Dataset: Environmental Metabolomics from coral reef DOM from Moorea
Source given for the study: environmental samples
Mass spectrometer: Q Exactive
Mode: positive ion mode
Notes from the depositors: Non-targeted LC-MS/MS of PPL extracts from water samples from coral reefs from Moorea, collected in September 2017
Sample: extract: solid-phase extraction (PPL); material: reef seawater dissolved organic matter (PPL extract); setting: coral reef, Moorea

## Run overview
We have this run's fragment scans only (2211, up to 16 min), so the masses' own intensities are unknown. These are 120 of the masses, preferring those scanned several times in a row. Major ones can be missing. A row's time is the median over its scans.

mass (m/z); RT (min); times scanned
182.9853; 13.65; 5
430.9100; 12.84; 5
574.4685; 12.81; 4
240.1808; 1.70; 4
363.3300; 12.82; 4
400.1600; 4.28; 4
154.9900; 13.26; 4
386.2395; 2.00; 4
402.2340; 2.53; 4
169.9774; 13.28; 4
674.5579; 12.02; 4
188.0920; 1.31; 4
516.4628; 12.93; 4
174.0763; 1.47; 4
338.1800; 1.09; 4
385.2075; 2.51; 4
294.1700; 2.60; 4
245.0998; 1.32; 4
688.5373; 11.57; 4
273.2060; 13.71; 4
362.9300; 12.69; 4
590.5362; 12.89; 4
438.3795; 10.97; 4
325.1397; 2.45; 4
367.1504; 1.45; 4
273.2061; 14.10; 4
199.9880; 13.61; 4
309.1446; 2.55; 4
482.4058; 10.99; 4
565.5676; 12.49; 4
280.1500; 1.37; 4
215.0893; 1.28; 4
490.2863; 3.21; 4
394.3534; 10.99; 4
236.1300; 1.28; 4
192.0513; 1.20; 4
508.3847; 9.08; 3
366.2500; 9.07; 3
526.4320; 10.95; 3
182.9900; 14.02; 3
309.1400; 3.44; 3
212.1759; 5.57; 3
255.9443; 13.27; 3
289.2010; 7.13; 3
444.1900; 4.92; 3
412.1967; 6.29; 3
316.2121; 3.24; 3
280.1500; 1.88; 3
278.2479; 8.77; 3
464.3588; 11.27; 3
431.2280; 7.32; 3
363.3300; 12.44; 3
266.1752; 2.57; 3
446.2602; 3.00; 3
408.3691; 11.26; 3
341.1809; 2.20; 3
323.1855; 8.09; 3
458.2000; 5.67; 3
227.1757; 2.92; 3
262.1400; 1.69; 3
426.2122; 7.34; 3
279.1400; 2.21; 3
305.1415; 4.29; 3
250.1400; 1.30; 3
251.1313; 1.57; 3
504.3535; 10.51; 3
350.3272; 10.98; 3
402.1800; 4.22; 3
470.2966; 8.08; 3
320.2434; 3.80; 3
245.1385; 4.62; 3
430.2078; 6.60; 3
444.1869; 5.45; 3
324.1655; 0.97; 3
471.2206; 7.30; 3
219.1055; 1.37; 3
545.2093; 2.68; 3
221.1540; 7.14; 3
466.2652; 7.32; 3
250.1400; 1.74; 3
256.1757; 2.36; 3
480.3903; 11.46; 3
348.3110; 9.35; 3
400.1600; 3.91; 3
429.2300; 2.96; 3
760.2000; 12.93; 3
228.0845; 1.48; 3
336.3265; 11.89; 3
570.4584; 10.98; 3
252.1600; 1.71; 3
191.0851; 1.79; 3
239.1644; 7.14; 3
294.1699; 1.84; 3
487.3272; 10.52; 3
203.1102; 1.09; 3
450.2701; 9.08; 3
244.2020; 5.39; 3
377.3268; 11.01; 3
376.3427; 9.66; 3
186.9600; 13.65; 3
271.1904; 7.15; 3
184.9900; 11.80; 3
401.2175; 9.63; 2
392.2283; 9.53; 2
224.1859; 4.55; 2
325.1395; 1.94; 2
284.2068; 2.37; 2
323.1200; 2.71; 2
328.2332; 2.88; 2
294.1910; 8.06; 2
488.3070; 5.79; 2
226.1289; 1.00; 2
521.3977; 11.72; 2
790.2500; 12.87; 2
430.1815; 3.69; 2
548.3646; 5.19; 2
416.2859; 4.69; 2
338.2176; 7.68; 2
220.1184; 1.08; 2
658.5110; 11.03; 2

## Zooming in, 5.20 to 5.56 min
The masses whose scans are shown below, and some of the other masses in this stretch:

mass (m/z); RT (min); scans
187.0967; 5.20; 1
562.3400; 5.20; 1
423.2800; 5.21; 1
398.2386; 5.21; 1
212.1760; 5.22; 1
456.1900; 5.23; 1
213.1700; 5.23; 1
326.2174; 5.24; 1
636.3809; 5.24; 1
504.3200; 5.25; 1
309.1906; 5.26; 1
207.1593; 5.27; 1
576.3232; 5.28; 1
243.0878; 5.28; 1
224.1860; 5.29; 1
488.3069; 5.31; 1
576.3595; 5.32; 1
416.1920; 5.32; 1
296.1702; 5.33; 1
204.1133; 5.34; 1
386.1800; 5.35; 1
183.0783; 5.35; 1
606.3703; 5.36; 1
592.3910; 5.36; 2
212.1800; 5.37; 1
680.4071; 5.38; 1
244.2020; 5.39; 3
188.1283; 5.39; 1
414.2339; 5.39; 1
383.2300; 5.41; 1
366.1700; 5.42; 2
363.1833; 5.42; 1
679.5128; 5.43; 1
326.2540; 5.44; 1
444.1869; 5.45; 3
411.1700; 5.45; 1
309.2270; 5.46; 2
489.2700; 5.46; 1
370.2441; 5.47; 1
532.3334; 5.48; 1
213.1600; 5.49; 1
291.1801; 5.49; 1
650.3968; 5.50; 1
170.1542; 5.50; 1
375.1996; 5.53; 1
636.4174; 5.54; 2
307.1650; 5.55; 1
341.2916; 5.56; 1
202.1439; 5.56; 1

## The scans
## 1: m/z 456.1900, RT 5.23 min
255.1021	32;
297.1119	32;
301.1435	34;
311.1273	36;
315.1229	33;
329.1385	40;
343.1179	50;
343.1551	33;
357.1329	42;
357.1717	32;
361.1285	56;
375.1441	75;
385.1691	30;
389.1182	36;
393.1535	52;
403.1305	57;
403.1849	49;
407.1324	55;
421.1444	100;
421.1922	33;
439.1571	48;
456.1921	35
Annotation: No confident formula. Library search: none.

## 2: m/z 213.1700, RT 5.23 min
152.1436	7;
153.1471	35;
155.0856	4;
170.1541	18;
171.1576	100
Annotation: Small ions: 170.1541 C10H20NO+. No confident formula. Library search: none.

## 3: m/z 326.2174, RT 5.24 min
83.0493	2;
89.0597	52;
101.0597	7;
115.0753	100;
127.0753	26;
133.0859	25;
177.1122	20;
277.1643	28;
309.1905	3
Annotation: C14H32NO7+; most likely C14H28O7 as [M+NH4]+. No structure assigned.
Peak formulas, by exact mass:
277.1643 C13H25O6+
177.1122 C8H17O4+
133.0859 C6H13O3+
127.0753 C7H11O2+
115.0753 C6H11O2+
101.0597 C5H9O2+
89.0597 C4H9O2+

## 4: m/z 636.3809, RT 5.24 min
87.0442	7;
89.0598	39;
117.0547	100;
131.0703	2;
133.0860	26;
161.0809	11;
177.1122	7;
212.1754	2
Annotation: [M+NH4]+ of C27H54O15, probably COC(=O)COCCOCCOCCOCCOCCOCCOCCOCCOCCOCCOCCOCCO.
Candidates for C27H54O15 [M+NH4]+, with the chance of each:
73% COC(=O)COCCOCCOCCOCCOCCOCCOCCOCCOCCOCCOCCOCCO
6% O=C(O)CCOCCOCCOCCOCCOCCOCCOCCOCCOCCOCCOCCOCCO
21% something else
Peak formulas, by exact mass:
177.1122 C8H17O4+ (*CCOCCOCCOCCO)
161.0809 C7H13O4+
133.0860 C6H13O3+ (*CCOCCOCCO)
117.0547 C5H9O3+
89.0598 C4H9O2+ (*CCOCCO)
87.0442 C4H7O2+

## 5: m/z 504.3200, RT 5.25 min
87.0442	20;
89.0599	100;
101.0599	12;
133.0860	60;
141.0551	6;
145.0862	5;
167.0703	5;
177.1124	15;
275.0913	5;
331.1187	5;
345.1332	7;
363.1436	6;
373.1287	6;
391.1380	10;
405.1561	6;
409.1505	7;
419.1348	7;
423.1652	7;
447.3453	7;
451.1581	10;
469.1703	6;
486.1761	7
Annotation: Small ions: 145.0862 C7H13O3+, 141.0551 C7H9O3+, 133.0860 C6H13O3+, 101.0599 C5H9O2+, 89.0599 C4H9O2+, 87.0442 C4H7O2+. Commonly read as 133.0860 (polyethylene glycol unit), 89.0599 (polyethylene glycol unit), though other structures fit. No confident formula. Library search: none.

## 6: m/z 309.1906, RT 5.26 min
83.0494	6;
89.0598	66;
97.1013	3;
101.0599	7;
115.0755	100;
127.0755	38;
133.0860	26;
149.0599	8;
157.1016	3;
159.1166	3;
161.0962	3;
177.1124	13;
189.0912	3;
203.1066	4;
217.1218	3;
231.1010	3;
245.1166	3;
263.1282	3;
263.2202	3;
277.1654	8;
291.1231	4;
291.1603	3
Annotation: Appears at about the same time as scan 3, and the two masses fit one molecule, C14H28O7, as [M+NH4]+ there and [M+H]+ here. So this ion is probably C14H29O7+.
Peak formulas, by exact mass:
277.1654 C13H25O6+ (CH4O lost)
177.1124 C8H17O4+
149.0599 C9H9O2+
133.0860 C6H13O3+
127.0755 C7H11O2+
115.0755 C6H11O2+
101.0599 C5H9O2+
89.0598 C4H9O2+
83.0494 C5H7O+

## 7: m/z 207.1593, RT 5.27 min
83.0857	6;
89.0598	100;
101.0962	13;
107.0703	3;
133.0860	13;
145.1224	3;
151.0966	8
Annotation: Composition C10H23O4+; not identified further. Likely class: Organooxygen compounds.
Peak formulas, by exact mass:
151.0966 C6H15O4+ (C4H8 lost)
133.0860 C6H13O3+ (C4H10O lost)
101.0962 C6H13O+
89.0598 C4H9O2+
83.0857 C6H11+

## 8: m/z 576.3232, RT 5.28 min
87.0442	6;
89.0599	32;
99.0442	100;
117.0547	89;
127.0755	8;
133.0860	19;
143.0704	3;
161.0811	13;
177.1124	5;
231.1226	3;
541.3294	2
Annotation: C24H50NO14+; most likely C24H46O14 as [M+NH4]+. No structure assigned.
Candidates for C24H46O14 [M+NH4]+, with the chance of each:
43% O=C(O)CCOCCOCCOCCOCCOCCOCCOCCOCCOCCOCCC(=O)O
3% O=C(CCOCCOCCC(=O)OCCOCCOCCOCCO)OCCOCCOCCOCCO (in silico)
54% something else
Peak formulas, by exact mass:
177.1124 C8H17O4+
161.0811 C7H13O4+
133.0860 C6H13O3+
127.0755 C7H11O2+
117.0547 C5H9O3+
99.0442 C5H7O2+
89.0599 C4H9O2+
87.0442 C4H7O2+

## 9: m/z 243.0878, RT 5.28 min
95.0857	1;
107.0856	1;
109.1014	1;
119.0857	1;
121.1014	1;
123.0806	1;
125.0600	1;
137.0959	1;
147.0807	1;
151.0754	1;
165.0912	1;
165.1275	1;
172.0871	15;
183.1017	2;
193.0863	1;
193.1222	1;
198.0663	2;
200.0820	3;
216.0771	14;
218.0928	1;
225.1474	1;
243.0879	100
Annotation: Likely lumichrome, Cc1cc2nc3[nH]c(=O)[nH]c(=O)c3nc2cc1C or a close isomer (C12H10N4O2, [M+H]+).
Peak formulas, by exact mass:
243.0879 C12H11N4O2+ (precursor)
216.0771 C11H10N3O2+ (HCN lost)
200.0820 C11H10N3O+ (HNCO lost)
198.0663 C11H8N3O+ (CH3NO lost)
172.0871 C10H10N3+ (C2HNO2 lost)
147.0807 C10H11O+ (C2N4O lost)
119.0857 C9H11+

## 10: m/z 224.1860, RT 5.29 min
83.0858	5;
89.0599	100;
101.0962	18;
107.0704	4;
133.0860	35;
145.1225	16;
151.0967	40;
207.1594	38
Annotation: [M+NH4]+ of C10H22O4: Triethylene glycol monobutyl ether, CCCCOCCOCCOCCO. Likely class: Organooxygen compounds.
Candidates for C10H22O4 [M+NH4]+, with the chance of each:
96% Triethylene glycol monobutyl ether, CCCCOCCOCCOCCO
4% something else
Peak formulas, by exact mass:
207.1594 C10H23O4+ (NH3 lost)
151.0967 C6H15O4+ (*OCCOCCOCCO)
145.1225 C8H17O2+ (*CCOCCOCCCC)
101.0962 C6H13O+ (*CCOCCCC)
89.0599 C4H9O2+ (*CCOCCO)
83.0858 C6H11+

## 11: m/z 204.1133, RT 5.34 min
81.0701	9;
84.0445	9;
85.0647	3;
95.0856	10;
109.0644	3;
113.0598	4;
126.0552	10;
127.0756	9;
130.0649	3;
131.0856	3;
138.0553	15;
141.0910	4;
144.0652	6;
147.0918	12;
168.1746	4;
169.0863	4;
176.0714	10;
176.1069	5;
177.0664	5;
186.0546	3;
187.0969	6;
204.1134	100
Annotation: Small ions: 147.0918 C9H11N2+, 141.0910 C8H13O2+, 131.0856 C10H11+, 130.0649 C9H8N+, 127.0756 C7H11O2+, 109.0644 C7H9O+, 95.0856 C7H11+, 85.0647 C5H9O+, 84.0445 C4H6NO+, 81.0701 C6H9+. Commonly read as 130.0649 (indole methylene), 84.0445 (glutamate or glutamine fragment), though other structures fit. No confident formula. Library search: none.

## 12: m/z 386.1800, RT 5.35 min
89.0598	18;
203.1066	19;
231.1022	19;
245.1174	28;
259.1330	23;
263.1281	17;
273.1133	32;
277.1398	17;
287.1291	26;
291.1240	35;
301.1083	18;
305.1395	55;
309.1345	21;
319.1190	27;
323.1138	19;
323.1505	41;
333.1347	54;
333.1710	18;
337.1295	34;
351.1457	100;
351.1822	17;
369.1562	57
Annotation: C18H28NO8+; most likely C18H24O8 as [M+NH4]+. No structure assigned.
Peak formulas, by exact mass:
337.1295 C17H21O7+
323.1138 C16H19O7+
319.1190 C17H19O6+
309.1345 C16H21O6+ (C2H7NO2 lost)
305.1395 C17H21O5+
301.1083 C17H17O5+
291.1240 C16H19O5+
273.1133 C16H17O4+
263.1281 C15H19O4+
259.1330 C16H19O3+
245.1174 C15H17O3+
203.1066 C13H15O2+
89.0598 C4H9O2+

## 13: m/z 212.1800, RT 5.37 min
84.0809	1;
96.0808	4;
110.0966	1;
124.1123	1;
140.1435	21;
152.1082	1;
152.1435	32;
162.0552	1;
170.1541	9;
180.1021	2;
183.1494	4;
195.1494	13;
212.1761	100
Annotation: No confident formula. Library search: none.

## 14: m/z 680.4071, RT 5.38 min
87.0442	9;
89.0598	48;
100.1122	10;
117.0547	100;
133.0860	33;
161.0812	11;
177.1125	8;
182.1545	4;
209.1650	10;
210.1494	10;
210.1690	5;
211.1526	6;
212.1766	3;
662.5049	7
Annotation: Tentatively COC(=O)COCCOCCOCCOCCOCCOCCOCCOCCOCCOCCOCCOCCOCCO (C29H58O16, [M+NH4]+). Likely class: Carboxylic acids and derivatives.
Candidates for C29H58O16 [M+NH4]+, with the chance of each:
67% COC(=O)COCCOCCOCCOCCOCCOCCOCCOCCOCCOCCOCCOCCOCCO
3% O=C(O)CCOCCOCCOCCOCCOCCOCCOCCOCCOCCOCCOCCOCCOCCO
30% something else
Peak formulas, by exact mass:
210.1494 C12H20NO2+
177.1125 C8H17O4+
161.0812 C7H13O4+
133.0860 C6H13O3+
117.0547 C5H9O3+
89.0598 C4H9O2+
87.0442 C4H7O2+

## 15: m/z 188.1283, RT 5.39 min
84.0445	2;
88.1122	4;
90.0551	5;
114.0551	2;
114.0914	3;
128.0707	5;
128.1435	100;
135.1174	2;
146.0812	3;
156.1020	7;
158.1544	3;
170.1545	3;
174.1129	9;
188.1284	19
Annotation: C9H18NO3+; most likely C9H17NO3 as [M+H]+. No structure assigned.
Peak formulas, by exact mass:
188.1284 C9H18NO3+ (precursor)
174.1129 C8H16NO3+ (CH2 lost)
156.1020 C8H14NO2+ (CH4O lost)
128.0707 C6H10NO2+ (C3H8O lost)
90.0551 C3H8NO2+ (C6H10O lost)
88.1122 C5H14N+

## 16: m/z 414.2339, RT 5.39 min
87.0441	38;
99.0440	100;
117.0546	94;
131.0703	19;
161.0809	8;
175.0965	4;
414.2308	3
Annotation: C17H36NO10+; most likely C17H32O10 as [M+NH4]+. No structure assigned.
Candidates for C17H32O10 [M+NH4]+, with the chance of each:
22% COC(=O)CCOCCOCCOCCOCCOCCOCCC(=O)O
10% COC(=O)CCOCCOCCOCCOCCOCCOCC(=O)OC
68% something else
Peak formulas, by exact mass:
414.2308 C17H36NO10+ (precursor)
175.0965 C8H15O4+
161.0809 C7H13O4+
131.0703 C6H11O3+
117.0546 C5H9O3+
99.0440 C5H7O2+
87.0441 C4H7O2+

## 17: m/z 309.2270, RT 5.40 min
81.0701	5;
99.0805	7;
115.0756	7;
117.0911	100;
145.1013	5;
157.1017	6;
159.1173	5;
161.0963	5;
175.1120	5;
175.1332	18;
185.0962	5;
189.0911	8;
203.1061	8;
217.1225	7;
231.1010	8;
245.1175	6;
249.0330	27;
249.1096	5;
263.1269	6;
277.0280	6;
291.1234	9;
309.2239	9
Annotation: Tentatively PPG (5), CC(O)COC(C)COC(C)COC(C)COC(C)CO or a related isomer (C15H32O6, [M+H]+).
Peak formulas, by exact mass:
309.2239 C15H33O6+ (precursor)
175.1332 C9H19O3+
161.0963 C11H13O+
159.1173 C12H15+
157.1017 C12H13+
145.1013 C11H13+
117.0911 C6H13O2+
115.0756 C6H11O2+
99.0805 C6H11O+
81.0701 C6H9+

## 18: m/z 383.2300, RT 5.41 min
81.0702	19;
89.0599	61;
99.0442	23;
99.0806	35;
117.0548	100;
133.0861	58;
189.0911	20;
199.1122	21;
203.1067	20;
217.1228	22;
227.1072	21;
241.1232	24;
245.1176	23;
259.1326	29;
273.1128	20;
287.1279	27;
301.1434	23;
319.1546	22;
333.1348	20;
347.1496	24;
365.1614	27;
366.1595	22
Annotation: Small ions: 133.0861 C6H13O3+, 117.0548 C5H9O3+, 99.0806 C6H11O+, 99.0442 C5H7O2+, 89.0599 C4H9O2+, 81.0702 C6H9+. Commonly read as 133.0861 (polyethylene glycol unit), 89.0599 (polyethylene glycol unit), though other structures fit. No confident formula. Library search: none.

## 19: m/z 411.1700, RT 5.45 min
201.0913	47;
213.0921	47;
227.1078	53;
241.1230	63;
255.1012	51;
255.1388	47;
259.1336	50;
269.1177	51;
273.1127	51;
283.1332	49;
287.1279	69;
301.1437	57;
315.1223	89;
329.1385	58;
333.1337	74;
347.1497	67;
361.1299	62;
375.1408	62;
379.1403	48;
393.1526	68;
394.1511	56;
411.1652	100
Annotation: Probably not a sample metabolite as such: calcium adduct ion, CaC16H34NO6Cl+.

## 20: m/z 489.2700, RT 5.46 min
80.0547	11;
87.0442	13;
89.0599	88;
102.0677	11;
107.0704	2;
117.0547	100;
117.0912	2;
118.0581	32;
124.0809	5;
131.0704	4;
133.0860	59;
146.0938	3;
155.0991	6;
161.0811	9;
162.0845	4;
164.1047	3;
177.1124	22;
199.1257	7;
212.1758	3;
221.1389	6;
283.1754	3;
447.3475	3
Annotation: Tentative composition C24H41O10+. Another ion of the same compound would help confirm this.
Peak formulas, by exact mass:
221.1389 C10H21O5+
177.1124 C8H17O4+
161.0811 C7H13O4+
133.0860 C6H13O3+
117.0547 C5H9O3+
89.0599 C4H9O2+
87.0442 C4H7O2+

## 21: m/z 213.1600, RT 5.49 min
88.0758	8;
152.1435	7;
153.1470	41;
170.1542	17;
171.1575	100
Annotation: Composition C11H21N2O2+; not identified further. This scan alone may not settle the call. Some main peaks are unassigned, so the spectrum may be mixed.

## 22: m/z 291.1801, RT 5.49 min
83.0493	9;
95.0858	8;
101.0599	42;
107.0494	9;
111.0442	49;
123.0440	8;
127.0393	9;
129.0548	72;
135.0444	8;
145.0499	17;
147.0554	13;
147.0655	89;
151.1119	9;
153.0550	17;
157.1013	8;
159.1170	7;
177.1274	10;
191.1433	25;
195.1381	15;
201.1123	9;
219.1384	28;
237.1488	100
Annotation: C14H27O6+; most likely C14H26O6 as [M+H]+. No structure assigned. This scan alone may not settle the call.
Peak formulas, by exact mass:
237.1488 C14H21O3+ (3 H2O lost)
219.1384 C14H19O2+
201.1123 C10H17O4+ (C4H10O2 lost)
195.1381 C12H19O2+
191.1433 C13H19O+
177.1274 C12H17O+
159.1170 C12H15+
157.1013 C12H13+
153.0550 C8H9O3+
151.1119 C10H15O+
147.0655 C6H11O4+
145.0499 C6H9O4+
135.0444 C8H7O2+
129.0548 C6H9O3+
127.0393 C6H7O3+
123.0440 C7H7O2+
111.0442 C6H7O2+
107.0494 C7H7O+
101.0599 C5H9O2+
95.0858 C7H11+
83.0493 C5H7O+

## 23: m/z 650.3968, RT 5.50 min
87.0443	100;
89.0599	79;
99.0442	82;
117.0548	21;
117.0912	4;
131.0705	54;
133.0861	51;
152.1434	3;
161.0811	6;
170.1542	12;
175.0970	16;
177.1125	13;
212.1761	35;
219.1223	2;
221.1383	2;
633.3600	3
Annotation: Tentatively COC(=O)CCOCCOCCOCCOCCOCCOCCOCCOCCOCCOCCOCCOCCO or a related isomer (C28H56O15, [M+NH4]+).
Candidates for C28H56O15 [M+NH4]+, with the chance of each:
39% COC(=O)CCOCCOCCOCCOCCOCCOCCOCCOCCOCCOCCOCCOCCO
6% CC(=O)OCCOCCOCCOCCOCCOCCOCCOCCOCCOCCOCCOCCOCCO
55% something else
Peak formulas, by exact mass:
177.1125 C8H17O4+
175.0970 C8H15O4+
170.1542 C10H20NO+
161.0811 C7H13O4+
133.0861 C6H13O3+
131.0705 C6H11O3+
117.0548 C5H9O3+
99.0442 C5H7O2+
89.0599 C4H9O2+
87.0443 C4H7O2+

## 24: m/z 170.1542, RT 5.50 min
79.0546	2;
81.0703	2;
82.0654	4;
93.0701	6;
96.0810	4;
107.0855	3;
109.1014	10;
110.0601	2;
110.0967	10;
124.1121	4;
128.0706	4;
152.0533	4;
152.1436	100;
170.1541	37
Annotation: Composition C10H20NO+; not identified further.
Peak formulas, by exact mass:
170.1541 C10H20NO+ (precursor)
152.1436 C10H18N+ (H2O lost)
124.1121 C8H14N+ (C2H6O lost)
110.0967 C7H12N+ (C3H8O lost)
109.1014 C8H13+ (C2H7NO lost)
93.0701 C7H9+

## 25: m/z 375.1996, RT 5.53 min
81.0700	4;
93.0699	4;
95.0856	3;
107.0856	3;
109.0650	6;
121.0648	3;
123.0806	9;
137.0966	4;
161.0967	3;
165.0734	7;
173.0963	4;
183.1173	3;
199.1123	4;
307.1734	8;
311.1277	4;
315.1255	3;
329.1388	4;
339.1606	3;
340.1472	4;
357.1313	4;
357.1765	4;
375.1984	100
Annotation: C16H32NaO8+; most likely C16H32O8 as [M+Na]+. No structure assigned. Another ion of the same compound would help confirm this.
Peak formulas, by exact mass:
375.1984 C16H32NaO8+ (precursor)
199.1123 C14H15O+
183.1173 C14H15+
173.0963 C12H13O+
161.0967 C11H13O+
137.0966 C9H13O+
123.0806 C8H11O+
121.0648 C8H9O+
109.0650 C7H9O+
107.0856 C8H11+
95.0856 C7H11+
93.0699 C7H9+
81.0700 C6H9+

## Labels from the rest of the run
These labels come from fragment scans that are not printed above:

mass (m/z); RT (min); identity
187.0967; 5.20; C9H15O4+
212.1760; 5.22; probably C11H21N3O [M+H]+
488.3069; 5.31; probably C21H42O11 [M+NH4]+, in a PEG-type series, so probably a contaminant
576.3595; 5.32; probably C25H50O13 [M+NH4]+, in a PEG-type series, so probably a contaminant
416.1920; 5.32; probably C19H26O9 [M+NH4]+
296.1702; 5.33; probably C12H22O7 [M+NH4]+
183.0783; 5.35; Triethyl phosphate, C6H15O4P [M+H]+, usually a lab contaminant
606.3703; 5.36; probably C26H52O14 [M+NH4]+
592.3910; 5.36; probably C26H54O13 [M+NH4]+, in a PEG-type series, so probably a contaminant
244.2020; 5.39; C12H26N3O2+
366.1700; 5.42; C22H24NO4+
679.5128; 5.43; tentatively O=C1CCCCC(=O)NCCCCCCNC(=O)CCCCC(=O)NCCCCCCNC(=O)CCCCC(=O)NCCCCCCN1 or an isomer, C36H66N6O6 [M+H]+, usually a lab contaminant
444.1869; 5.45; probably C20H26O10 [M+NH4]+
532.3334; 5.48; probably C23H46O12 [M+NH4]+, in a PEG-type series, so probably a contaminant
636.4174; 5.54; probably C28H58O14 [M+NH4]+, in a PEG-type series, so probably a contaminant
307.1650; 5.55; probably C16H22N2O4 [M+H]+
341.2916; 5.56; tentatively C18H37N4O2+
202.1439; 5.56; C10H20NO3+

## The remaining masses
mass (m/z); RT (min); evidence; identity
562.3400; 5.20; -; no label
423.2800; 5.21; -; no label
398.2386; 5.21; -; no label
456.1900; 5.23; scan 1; no label
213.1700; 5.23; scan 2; no label
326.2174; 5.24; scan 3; probably C14H28O7 [M+NH4]+, in a PEG-type series, so probably a contaminant
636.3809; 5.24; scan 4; likely COC(=O)COCCOCCOCCOCCOCCOCCOCCOCCOCCOCCOCCOCCO, C27H54O15 [M+NH4]+, usually a lab contaminant
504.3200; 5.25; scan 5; no label
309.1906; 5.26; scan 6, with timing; probably [M+H]+ of the molecule that gives 326.2174 (C14H28O7), in a PEG-type series, so probably a contaminant
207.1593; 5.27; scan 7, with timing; probably [M+H]+ of the molecule that gives 224.1860 (Triethylene glycol monobutyl ether), usually a lab contaminant
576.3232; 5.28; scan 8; probably C24H46O14 [M+NH4]+
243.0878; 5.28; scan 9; likely lumichrome or an isomer, C12H10N4O2 [M+H]+
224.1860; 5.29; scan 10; Triethylene glycol monobutyl ether, C10H22O4 [M+NH4]+, usually a lab contaminant
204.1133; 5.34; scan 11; no label
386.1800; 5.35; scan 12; probably C18H24O8 [M+NH4]+
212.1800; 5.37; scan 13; no label
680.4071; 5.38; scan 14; tentatively COC(=O)COCCOCCOCCOCCOCCOCCOCCOCCOCCOCCOCCOCCOCCO, C29H58O16 [M+NH4]+, usually a lab contaminant
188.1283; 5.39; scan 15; probably C9H17NO3 [M+H]+
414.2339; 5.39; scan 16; probably C17H32O10 [M+NH4]+, in a PEG-type series, so probably a contaminant
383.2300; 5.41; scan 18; no label
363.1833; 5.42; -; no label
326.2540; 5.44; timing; probably [M+NH4]+ of the molecule that gives 309.2270 (tentatively PPG (5) or an isomer), usually a lab contaminant
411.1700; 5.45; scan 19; probably a calcium adduct ion
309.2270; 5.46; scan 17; tentatively PPG (5) or an isomer, C15H32O6 [M+H]+, usually a lab contaminant
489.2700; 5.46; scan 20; tentatively C24H41O10+
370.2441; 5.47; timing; probably [M+NH4]+ of the molecule that gives 375.1996 (C16H32O8)
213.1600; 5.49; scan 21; probably C11H21N2O2+ (the spectrum may be mixed)
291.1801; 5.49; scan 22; probably C14H26O6 [M+H]+
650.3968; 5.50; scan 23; tentatively COC(=O)CCOCCOCCOCCOCCOCCOCCOCCOCCOCCOCCOCCOCCO or an isomer, C28H56O15 [M+NH4]+, usually a lab contaminant
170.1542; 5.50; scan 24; C10H20NO+
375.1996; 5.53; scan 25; probably C16H32O8 [M+Na]+

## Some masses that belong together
- At 5.24 min, 2 masses probably come from one molecule, C14H28O7, in a PEG-type series, so probably a contaminant: 326.2174 [M+NH4]+ and 309.1906 [M+H]+.
- At 5.29 min, 2 masses probably come from one molecule, Triethylene glycol monobutyl ether (C10H22O4), usually a lab contaminant: 224.1860 [M+NH4]+ and 207.1593 [M+H]+.
- At 5.46 min, 2 masses probably come from one molecule, tentatively PPG (5) or an isomer (C15H32O6), usually a lab contaminant: 309.2270 [M+H]+ and 326.2540 [M+NH4]+.
- At 5.53 min, 2 masses probably come from one molecule, C16H32O8: 375.1996 [M+Na]+ and 370.2441 [M+NH4]+.